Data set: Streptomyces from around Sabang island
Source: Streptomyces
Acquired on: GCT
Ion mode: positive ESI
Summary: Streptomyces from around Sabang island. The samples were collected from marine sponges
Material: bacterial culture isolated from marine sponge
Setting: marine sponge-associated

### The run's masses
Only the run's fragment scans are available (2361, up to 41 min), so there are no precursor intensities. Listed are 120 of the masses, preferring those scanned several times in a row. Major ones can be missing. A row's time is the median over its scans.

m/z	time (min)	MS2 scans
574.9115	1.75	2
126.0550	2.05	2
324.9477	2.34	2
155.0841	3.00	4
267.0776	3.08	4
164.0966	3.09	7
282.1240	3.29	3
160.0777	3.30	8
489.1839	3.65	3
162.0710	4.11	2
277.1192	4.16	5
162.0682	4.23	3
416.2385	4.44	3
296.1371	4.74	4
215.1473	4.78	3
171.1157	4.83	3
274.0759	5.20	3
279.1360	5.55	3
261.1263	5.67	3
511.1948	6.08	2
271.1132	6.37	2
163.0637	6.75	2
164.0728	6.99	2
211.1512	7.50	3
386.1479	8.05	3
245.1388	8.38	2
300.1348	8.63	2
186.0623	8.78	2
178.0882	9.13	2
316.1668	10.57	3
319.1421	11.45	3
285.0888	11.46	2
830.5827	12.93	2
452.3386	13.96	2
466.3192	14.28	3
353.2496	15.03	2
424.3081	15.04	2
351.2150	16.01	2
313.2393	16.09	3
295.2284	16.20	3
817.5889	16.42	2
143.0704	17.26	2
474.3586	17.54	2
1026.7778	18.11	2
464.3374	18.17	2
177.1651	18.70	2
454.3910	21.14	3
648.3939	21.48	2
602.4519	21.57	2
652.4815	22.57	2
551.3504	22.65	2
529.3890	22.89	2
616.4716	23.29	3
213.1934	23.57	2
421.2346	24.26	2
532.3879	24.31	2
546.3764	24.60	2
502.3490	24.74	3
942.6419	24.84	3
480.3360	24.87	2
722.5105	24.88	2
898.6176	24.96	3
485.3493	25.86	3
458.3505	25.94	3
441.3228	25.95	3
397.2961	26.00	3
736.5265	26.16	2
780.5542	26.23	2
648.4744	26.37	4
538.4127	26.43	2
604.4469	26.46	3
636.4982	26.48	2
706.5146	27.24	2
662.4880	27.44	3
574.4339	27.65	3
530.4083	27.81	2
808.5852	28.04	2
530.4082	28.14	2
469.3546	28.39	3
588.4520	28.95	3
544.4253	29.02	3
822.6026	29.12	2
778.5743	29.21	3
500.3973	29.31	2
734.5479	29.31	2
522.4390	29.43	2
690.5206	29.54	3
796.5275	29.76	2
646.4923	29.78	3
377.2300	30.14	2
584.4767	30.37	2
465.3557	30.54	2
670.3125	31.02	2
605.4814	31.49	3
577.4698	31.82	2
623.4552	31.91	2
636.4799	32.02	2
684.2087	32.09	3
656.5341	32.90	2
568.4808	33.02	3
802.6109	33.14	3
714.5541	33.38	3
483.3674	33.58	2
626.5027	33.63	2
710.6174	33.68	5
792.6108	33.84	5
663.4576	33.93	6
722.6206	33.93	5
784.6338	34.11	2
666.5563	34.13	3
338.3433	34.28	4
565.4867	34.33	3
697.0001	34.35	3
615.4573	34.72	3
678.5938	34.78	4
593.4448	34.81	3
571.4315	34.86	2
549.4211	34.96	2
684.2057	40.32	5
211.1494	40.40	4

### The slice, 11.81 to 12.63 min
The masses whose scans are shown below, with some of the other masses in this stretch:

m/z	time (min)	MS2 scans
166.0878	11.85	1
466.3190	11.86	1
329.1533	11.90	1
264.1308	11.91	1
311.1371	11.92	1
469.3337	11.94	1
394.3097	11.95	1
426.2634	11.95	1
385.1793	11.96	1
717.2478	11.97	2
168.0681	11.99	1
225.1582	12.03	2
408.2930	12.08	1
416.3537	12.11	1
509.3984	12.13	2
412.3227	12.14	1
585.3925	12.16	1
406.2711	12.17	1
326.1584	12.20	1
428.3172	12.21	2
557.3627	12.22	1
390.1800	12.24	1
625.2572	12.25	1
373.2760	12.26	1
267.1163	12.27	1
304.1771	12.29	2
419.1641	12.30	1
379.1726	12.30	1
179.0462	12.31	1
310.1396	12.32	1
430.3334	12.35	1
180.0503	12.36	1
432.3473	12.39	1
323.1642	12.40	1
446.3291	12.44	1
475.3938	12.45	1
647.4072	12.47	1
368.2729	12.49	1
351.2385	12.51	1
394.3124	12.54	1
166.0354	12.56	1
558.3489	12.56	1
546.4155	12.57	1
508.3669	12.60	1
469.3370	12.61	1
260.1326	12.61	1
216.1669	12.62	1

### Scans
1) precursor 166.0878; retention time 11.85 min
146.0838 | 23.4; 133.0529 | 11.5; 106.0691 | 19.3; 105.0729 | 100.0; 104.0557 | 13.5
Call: Best ion formula, uncertain: C9H12NO2+. Some main peaks are unassigned, so the spectrum may be mixed.

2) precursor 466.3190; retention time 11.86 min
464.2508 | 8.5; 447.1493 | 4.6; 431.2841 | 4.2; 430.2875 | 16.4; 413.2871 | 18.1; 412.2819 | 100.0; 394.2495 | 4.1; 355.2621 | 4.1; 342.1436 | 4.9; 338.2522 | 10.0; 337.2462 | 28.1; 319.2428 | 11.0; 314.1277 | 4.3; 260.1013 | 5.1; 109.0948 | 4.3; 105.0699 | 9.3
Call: Tentatively glycocholic acid, CC(CCC(=O)NCC(=O)O)C1CCC2C3C(O)CC4CC(O)CCC4(C)C3CC(O)C12C or a related isomer (C26H43NO6, [M+H]+). (p = 0.55). Likely class: Steroids and steroid derivatives.
Chance of each structure for C26H43NO6 [M+H]+: 0.11 glycocholic acid, CC(CCC(=O)NCC(=O)O)C1CCC2C3C(O)CC4CC(O)CCC4(C)C3CC(O)C12C; 0.07 CC(CCC(=O)NCC(=O)O)C1CCC2C3(O)CCC4CC(O)CCC4(C)C3CC(O)C12C; 0.04 glycohyocholic acid, CC(CCC(=O)NCC(=O)O)C1CCC2C3C(O)C(O)C4CC(O)CCC4(C)C3CCC12C; 0.03 CC(CCC(=O)NCC(=O)O)C1CCC2C3CC(O)C4CC(O)CCC4(C)C3CC(O)C12C; 0.75 none of these
Peaks: 105.0699: C8H9+; 319.2428: C24H31+; 355.2621: C24H35O2+; 412.2819: C23H40O6+•

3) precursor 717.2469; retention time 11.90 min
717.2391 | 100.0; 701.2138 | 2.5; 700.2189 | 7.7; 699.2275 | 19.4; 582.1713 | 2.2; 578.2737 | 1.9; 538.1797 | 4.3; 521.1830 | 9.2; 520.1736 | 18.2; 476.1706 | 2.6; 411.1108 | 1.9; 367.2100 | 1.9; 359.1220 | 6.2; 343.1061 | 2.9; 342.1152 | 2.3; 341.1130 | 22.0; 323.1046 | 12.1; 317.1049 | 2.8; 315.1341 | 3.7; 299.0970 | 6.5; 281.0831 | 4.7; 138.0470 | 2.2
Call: Losses from the precursor: NH3 to 700.2189. Formula candidates: C36H37N4O12+, score 0.11. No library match.

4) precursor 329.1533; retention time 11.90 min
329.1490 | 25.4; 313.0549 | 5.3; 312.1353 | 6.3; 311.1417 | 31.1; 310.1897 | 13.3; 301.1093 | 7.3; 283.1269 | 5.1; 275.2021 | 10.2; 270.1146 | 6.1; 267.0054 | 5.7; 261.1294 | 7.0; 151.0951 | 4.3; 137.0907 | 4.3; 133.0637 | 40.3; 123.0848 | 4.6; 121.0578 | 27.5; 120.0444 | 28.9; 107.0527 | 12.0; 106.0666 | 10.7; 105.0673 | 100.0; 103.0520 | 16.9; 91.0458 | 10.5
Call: Losses from the precursor: H2O to 311.1417. Fragments with one fitting formula: 106.0666 C7H8N+. No formula scored well. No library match.

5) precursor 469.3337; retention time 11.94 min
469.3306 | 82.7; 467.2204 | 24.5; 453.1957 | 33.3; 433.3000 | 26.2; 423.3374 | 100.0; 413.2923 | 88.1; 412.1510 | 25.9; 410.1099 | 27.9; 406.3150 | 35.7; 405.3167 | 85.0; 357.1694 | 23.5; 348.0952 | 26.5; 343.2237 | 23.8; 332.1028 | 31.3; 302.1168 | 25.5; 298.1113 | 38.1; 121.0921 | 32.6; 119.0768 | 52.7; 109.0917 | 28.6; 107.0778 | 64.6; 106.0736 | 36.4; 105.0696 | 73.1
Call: Best ion formula, uncertain: C30H45O4+. Some main peaks are unassigned, so the spectrum may be mixed.

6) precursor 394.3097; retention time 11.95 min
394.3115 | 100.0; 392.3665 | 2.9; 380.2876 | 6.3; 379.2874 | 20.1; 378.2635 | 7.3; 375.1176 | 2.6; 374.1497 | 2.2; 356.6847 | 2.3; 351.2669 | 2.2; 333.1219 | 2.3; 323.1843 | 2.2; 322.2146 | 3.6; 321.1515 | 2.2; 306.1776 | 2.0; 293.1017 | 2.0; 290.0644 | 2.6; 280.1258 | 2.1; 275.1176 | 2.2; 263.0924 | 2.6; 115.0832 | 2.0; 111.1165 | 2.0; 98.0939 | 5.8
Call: Fragments with one fitting formula: 111.1165 C8H15+. No formula scored well. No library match.

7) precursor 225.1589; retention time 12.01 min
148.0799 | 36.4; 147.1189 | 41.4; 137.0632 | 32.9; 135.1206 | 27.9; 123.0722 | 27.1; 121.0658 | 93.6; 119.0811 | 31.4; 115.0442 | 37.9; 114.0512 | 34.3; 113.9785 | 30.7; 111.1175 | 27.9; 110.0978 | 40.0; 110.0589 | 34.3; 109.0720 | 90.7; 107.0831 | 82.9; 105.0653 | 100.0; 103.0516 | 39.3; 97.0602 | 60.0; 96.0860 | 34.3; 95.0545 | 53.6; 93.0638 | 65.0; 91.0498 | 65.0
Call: Fragments with one fitting formula: 121.0658 C8H9O+, 119.0811 C4H11N2O2+, 111.1175 C8H15+, 105.0653 C3H9N2O2+. No formula scored well. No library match.

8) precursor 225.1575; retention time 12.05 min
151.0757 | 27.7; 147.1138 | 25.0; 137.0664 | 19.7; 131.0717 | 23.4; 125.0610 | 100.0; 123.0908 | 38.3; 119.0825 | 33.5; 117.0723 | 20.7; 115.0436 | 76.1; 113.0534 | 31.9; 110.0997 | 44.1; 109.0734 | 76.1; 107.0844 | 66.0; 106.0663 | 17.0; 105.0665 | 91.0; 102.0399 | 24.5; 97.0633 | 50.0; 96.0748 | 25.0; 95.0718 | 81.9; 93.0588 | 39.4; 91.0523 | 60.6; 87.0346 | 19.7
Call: No formula scored well. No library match.

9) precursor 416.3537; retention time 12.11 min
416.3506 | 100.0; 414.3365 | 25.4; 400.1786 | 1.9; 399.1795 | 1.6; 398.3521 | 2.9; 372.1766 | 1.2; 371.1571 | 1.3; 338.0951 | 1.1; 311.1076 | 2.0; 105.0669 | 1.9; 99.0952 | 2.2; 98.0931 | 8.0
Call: The ion is C27H46NO2+.

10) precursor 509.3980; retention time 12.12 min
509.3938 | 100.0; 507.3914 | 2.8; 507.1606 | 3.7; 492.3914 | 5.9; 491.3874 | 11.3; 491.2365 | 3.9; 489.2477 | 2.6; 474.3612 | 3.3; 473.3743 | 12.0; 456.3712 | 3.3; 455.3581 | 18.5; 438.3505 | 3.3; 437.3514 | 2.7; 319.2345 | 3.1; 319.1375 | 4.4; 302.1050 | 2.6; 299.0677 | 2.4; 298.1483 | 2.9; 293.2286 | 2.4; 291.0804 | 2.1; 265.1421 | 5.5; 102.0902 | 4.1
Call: Best ion formula, uncertain: C29H53N2O5+.

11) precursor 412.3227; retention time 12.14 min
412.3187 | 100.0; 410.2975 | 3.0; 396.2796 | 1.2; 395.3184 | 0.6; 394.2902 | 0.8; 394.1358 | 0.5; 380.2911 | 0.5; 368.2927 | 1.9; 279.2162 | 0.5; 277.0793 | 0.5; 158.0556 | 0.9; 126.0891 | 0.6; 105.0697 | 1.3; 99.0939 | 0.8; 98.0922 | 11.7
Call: Best ion formula, uncertain: C27H42NO2+.

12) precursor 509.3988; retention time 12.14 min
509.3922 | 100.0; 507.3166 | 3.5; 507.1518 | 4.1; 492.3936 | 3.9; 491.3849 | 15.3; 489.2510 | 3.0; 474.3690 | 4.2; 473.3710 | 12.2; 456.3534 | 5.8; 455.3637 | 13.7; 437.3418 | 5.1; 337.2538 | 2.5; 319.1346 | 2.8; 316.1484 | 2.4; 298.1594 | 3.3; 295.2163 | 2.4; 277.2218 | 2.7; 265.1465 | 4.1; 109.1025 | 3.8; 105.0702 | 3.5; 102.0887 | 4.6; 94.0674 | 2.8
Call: Losses from the precursor: H2O to 491.3849, 3 H2O to 455.3637. Fragments with one fitting formula: 109.1025 C8H13+, 105.0702 C8H9+. No formula scored well. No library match.

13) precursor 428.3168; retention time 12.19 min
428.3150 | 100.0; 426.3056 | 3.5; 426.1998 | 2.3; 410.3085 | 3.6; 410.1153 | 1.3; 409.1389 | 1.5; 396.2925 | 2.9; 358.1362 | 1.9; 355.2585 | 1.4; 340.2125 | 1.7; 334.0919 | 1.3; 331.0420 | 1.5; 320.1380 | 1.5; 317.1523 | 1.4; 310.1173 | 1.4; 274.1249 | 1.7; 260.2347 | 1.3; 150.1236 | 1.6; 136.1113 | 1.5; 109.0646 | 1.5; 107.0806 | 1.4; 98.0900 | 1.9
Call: Best ion formula, uncertain: C27H42NO3+. A better scan would help confirm this.

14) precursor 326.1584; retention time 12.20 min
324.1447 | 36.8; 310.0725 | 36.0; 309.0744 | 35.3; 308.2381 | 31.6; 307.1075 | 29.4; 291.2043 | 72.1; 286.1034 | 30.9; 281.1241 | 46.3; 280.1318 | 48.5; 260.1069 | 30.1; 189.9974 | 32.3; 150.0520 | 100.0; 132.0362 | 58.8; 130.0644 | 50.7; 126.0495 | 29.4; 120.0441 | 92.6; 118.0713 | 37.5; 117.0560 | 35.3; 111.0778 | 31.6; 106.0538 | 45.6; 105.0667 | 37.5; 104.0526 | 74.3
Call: No formula scored well. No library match.

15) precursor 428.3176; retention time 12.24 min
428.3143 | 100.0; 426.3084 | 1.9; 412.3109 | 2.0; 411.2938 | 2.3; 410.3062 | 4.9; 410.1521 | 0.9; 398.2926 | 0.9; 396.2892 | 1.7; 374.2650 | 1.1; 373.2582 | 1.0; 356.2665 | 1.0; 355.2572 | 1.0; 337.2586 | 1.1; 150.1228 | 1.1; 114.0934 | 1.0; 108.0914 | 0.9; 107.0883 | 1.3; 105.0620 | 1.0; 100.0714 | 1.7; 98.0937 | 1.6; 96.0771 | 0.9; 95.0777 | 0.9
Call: Best ion formula, uncertain: C27H42NO3+.

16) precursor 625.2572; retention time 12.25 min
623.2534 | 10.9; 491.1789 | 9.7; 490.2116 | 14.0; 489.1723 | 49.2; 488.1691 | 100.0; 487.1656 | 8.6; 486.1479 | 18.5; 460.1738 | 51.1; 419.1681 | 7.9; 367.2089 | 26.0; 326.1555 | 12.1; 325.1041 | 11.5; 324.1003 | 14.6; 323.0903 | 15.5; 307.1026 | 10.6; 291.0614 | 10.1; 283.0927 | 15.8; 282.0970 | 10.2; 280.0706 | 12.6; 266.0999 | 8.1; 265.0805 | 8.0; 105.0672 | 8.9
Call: Best ion formula, uncertain: C36H37N2O8+. (p = 0.60).
Chance of each structure for C36H36N2O8 [M+H]+: 0.09 COc1cc(C=C(Oc2ccc(C=CC(=O)NCCc3ccc(O)cc3)cc2OC)C(=O)NCCc2ccc(O)cc2)ccc1O; 0.05 Grossamide or its isomer, COc1cc(C2Oc3c(OC)cc(C=CC(=O)NCCc4ccc(O)cc4)cc3C2C(=O)NCCc2ccc(O)cc2)ccc1O; 0.05 COc1cc(C=C(C(=O)NCCc2ccc(O)cc2)C(=Cc2ccc(O)c(OC)c2)C(=O)NCCc2ccc(O)cc2)ccc1O; 0.81 none of these
Peaks: 105.0672: C3H9N2O2+; 280.0706: C12H12N2O6+•; 282.0970: C13H16NO6+; 283.0927: C12H15N2O6+; 291.0614: C13H11N2O6+; 324.1003: C19H16O5+•; 326.1555: C23H20NO+; 488.1691: C28H26NO7+ (loss of C8H11NO)

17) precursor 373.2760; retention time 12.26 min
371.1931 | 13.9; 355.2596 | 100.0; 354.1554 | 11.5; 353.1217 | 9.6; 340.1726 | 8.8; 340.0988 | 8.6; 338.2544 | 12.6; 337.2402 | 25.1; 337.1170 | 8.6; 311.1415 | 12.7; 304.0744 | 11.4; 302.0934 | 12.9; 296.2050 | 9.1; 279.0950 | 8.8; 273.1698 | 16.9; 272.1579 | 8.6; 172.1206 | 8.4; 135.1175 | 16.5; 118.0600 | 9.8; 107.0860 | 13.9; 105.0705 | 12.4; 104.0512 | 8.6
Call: Best ion formula, uncertain: C24H37O3+. Some main peaks are unassigned, so the spectrum may be mixed.

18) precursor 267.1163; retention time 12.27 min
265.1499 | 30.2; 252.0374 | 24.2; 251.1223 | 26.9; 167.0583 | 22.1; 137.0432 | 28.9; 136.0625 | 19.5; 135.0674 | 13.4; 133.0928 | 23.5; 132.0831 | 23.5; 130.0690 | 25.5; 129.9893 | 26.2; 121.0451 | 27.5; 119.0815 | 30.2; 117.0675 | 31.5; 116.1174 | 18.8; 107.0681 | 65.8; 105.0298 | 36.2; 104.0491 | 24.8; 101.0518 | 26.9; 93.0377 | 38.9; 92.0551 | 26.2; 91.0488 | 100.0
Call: Fragments with one fitting formula: 116.1174 C5H14N3+. No formula scored well. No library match.

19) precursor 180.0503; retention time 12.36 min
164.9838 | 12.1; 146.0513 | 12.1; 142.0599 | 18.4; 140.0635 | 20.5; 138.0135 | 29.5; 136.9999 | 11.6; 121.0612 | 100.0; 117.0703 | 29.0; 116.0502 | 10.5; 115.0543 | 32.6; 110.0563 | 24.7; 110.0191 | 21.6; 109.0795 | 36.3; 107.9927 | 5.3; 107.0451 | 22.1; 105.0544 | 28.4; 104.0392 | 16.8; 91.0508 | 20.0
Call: Fragments with one fitting formula: 116.0502 C8H6N+, 105.0544 C4H9O3+. No formula scored well. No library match.

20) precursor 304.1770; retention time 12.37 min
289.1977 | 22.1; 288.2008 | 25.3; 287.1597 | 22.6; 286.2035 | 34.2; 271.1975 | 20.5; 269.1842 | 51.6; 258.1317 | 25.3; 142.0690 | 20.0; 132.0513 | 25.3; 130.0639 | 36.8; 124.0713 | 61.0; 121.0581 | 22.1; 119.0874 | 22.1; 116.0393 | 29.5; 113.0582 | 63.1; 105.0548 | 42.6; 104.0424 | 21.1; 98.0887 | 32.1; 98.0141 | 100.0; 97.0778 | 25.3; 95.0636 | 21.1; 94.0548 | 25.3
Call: Best ion formula, uncertain: C14H26NO6+. This spectrum alone may not be enough to confirm it. Some main peaks are unassigned, so the spectrum may be mixed.

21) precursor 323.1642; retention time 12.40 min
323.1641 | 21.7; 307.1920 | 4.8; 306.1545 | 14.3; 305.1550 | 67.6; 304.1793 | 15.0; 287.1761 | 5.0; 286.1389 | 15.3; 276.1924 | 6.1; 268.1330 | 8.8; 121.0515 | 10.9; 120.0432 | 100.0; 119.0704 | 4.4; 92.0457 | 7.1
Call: Formula candidates: C13H27N2O5S+, score 0.11. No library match.

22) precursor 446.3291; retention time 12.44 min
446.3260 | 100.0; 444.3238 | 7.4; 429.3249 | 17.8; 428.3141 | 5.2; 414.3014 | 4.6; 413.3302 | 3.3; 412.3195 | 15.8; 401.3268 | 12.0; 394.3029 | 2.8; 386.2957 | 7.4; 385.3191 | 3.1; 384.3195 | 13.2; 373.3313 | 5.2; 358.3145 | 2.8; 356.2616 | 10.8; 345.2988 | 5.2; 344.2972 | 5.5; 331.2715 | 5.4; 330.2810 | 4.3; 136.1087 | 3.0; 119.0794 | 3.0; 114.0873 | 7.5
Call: The ion is C27H44NO4+.

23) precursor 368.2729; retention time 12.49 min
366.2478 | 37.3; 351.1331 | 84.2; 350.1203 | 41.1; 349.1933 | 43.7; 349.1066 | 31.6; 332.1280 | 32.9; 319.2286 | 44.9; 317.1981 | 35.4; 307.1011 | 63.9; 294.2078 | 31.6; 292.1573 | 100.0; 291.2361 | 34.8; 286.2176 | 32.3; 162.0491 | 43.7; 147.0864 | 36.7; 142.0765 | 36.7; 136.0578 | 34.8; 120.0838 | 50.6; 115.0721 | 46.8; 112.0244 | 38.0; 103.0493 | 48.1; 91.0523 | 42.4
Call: Fragments with one fitting formula: 103.0493 C3H7N2O2+. No formula scored well. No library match.

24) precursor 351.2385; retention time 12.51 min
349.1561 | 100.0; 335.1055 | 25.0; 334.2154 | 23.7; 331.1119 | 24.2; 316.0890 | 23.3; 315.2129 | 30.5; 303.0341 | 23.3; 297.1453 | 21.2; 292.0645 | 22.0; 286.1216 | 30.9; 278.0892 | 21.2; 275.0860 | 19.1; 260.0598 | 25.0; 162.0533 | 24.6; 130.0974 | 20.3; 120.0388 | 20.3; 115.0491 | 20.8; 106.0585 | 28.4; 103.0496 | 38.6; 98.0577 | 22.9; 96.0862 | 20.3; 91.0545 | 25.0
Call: Fragments with one fitting formula: 103.0496 C3H7N2O2+, 91.0545 C7H7+. Often a marker: 91.0545 (benzyl or tropylium); isomers are possible. No formula scored well. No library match.

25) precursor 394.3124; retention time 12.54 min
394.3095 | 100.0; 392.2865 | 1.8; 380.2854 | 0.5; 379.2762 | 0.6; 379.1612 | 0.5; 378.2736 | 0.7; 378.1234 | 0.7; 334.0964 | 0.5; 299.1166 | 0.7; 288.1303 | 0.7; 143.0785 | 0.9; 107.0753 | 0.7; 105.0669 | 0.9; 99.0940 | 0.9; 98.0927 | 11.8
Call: Best ion formula, uncertain: C27H40NO+. This spectrum alone may not be enough to confirm it.

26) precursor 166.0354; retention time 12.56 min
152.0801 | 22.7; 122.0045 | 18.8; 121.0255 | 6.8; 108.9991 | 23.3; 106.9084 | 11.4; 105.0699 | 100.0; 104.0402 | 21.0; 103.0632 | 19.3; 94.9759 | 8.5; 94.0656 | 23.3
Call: No formula scored well. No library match.

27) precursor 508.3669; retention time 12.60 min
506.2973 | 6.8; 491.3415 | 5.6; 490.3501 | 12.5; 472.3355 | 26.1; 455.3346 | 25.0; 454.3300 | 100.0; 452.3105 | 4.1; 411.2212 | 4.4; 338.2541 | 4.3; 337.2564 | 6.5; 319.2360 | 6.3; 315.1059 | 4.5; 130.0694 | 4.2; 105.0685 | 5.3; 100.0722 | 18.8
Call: Best ion formula, uncertain: C29H50NO6+. (p = 0.85). Likely class: Steroids and steroid derivatives.
Peaks: 338.2541: C16H36NO6+ (loss of C13H14); 491.3415: C29H47O6+ (loss of NH3)

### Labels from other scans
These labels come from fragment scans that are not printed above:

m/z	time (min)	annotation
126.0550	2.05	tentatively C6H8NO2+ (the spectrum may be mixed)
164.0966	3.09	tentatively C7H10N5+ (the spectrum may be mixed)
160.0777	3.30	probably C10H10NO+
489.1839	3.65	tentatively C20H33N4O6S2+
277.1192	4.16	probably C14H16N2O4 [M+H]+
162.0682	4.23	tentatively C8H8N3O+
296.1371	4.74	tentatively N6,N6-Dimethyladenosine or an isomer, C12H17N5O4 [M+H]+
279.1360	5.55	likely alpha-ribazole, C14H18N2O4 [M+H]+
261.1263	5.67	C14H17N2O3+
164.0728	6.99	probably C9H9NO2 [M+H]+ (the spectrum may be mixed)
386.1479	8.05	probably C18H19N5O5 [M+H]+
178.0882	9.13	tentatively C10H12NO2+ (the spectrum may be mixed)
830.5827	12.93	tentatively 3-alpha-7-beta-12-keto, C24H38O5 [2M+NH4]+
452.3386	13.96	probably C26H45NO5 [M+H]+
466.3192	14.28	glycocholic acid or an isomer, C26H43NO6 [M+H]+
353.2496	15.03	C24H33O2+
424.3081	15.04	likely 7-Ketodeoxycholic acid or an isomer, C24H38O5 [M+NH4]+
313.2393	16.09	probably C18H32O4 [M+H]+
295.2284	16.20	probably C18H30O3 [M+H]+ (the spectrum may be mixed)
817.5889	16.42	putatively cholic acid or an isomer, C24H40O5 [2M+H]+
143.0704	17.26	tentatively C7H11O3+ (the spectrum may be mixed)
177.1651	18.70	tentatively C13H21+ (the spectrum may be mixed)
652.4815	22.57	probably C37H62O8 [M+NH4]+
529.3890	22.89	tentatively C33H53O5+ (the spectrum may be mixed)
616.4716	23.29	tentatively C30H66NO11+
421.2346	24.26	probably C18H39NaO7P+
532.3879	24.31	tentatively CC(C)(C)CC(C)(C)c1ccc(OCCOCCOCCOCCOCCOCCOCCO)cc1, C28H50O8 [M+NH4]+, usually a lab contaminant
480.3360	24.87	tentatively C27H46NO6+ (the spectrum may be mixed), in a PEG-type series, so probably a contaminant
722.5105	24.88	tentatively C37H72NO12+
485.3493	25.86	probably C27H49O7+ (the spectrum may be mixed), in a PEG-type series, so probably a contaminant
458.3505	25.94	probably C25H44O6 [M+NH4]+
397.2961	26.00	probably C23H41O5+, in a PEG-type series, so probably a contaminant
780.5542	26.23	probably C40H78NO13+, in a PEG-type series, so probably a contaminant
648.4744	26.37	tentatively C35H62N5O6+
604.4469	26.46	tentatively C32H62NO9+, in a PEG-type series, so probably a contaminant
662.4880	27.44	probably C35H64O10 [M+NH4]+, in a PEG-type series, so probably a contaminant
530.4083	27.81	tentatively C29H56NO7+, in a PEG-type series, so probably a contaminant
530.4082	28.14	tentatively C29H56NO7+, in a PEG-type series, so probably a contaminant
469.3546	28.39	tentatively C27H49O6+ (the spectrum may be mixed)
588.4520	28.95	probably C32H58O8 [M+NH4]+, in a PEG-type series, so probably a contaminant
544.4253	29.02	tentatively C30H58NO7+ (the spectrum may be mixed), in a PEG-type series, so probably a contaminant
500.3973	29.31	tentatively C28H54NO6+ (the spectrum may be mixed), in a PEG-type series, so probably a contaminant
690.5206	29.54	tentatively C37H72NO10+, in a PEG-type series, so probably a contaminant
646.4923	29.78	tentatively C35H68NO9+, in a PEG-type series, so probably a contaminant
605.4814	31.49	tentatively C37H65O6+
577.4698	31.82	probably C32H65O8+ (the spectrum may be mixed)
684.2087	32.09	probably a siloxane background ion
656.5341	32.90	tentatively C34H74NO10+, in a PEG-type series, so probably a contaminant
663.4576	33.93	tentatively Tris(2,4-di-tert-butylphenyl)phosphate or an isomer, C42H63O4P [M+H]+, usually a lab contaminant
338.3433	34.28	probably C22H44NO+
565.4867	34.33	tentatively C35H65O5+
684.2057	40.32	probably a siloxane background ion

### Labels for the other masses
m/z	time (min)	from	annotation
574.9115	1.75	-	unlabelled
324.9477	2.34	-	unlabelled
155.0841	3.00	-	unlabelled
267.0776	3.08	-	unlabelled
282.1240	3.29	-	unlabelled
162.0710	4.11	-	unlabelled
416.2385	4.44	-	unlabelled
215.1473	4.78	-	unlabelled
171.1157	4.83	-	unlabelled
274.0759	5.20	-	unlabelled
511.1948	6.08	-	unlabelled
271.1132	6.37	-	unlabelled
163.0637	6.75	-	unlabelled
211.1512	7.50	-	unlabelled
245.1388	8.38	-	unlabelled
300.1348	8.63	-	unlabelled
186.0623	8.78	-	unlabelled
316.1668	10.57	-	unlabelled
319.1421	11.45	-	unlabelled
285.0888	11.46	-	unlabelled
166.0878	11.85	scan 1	tentatively C9H12NO2+ (the spectrum may be mixed)
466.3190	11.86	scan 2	tentatively glycocholic acid or an isomer, C26H43NO6 [M+H]+
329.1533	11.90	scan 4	unlabelled
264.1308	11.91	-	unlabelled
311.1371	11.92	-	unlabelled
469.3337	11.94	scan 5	tentatively C30H45O4+ (the spectrum may be mixed)
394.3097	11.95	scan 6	unlabelled
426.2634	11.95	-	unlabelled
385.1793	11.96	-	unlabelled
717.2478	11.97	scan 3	unlabelled
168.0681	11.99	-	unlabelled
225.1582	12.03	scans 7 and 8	unlabelled
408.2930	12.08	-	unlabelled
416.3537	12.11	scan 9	probably C27H46NO2+
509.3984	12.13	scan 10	tentatively C29H53N2O5+
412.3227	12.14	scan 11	tentatively C27H42NO2+
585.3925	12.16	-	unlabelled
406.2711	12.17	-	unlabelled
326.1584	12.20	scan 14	unlabelled
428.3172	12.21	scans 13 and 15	tentatively C27H42NO3+
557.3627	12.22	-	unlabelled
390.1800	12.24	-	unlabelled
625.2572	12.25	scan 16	tentatively C36H37N2O8+
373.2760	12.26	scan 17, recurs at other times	tentatively C24H37O3+ (the spectrum may be mixed) (perhaps background, or a peak's tail)
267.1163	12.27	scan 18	unlabelled
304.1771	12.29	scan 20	tentatively C14H26NO6+ (the spectrum may be mixed)
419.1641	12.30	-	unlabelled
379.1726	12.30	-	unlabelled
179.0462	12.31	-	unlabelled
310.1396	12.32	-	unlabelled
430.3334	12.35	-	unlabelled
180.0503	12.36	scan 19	unlabelled
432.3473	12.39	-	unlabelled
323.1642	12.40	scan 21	unlabelled
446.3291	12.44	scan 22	probably C27H44NO4+
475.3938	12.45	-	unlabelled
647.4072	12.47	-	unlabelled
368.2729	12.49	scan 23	unlabelled
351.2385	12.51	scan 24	unlabelled
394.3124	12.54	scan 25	tentatively C27H40NO+
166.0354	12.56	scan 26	unlabelled
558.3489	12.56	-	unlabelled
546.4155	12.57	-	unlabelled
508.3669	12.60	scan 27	tentatively C29H50NO6+
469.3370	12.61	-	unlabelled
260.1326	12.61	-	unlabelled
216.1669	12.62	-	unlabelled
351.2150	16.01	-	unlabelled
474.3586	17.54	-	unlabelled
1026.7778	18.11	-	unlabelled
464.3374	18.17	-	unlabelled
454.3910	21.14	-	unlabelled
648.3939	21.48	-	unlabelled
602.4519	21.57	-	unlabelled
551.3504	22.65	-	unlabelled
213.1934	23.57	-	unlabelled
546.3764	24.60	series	likely a PEG-type polymer or detergent, in a series with steps of C2H4O
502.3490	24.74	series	likely a PEG-type polymer or detergent, in a series with steps of C2H4O
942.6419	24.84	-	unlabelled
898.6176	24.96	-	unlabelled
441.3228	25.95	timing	probably [M+H]+ of the molecule that gives 458.3505 (C25H44O6)
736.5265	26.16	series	likely a PEG-type polymer or detergent, in a series with steps of C2H4O
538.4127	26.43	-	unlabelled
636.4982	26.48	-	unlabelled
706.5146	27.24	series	likely a PEG-type polymer or detergent, in a series with steps of C2H4O
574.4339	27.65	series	likely a PEG-type polymer or detergent, in a series with steps of C2H4O
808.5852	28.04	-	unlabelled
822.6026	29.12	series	likely a PEG-type polymer or detergent, in a series with steps of C2H4O
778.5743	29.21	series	likely a PEG-type polymer or detergent, in a series with steps of C2H4O
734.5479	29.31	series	likely a PEG-type polymer or detergent, in a series with steps of C2H4O
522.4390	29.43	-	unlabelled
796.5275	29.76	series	likely a PEG-type polymer or detergent, in a series with steps of C2H4O
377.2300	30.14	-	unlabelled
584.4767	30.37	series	likely a PEG-type polymer or detergent, in a series with steps of C2H4O
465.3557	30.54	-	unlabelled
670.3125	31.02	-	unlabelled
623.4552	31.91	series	likely a PEG-type polymer or detergent, in a series with steps of C2H4O
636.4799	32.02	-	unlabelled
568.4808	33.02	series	likely a PEG-type polymer or detergent, in a series with steps of C2H4O
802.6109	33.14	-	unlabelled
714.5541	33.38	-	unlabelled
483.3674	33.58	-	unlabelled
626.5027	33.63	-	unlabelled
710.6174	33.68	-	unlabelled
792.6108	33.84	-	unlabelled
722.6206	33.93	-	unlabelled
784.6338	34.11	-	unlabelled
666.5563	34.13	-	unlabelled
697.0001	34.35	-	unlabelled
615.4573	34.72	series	likely a PEG-type polymer or detergent, in a series with steps of C2H4O
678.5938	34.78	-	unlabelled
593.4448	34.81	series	likely a PEG-type polymer or detergent, in a series with steps of C2H4O
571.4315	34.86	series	likely a PEG-type polymer or detergent, in a series with steps of C2H4O
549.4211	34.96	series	likely a PEG-type polymer or detergent, in a series with steps of C2H4O
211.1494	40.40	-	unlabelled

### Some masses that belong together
- At 25.94 min, 2 masses probably come from one molecule, C25H44O6: 458.3505 [M+NH4]+ and 441.3228 [M+H]+.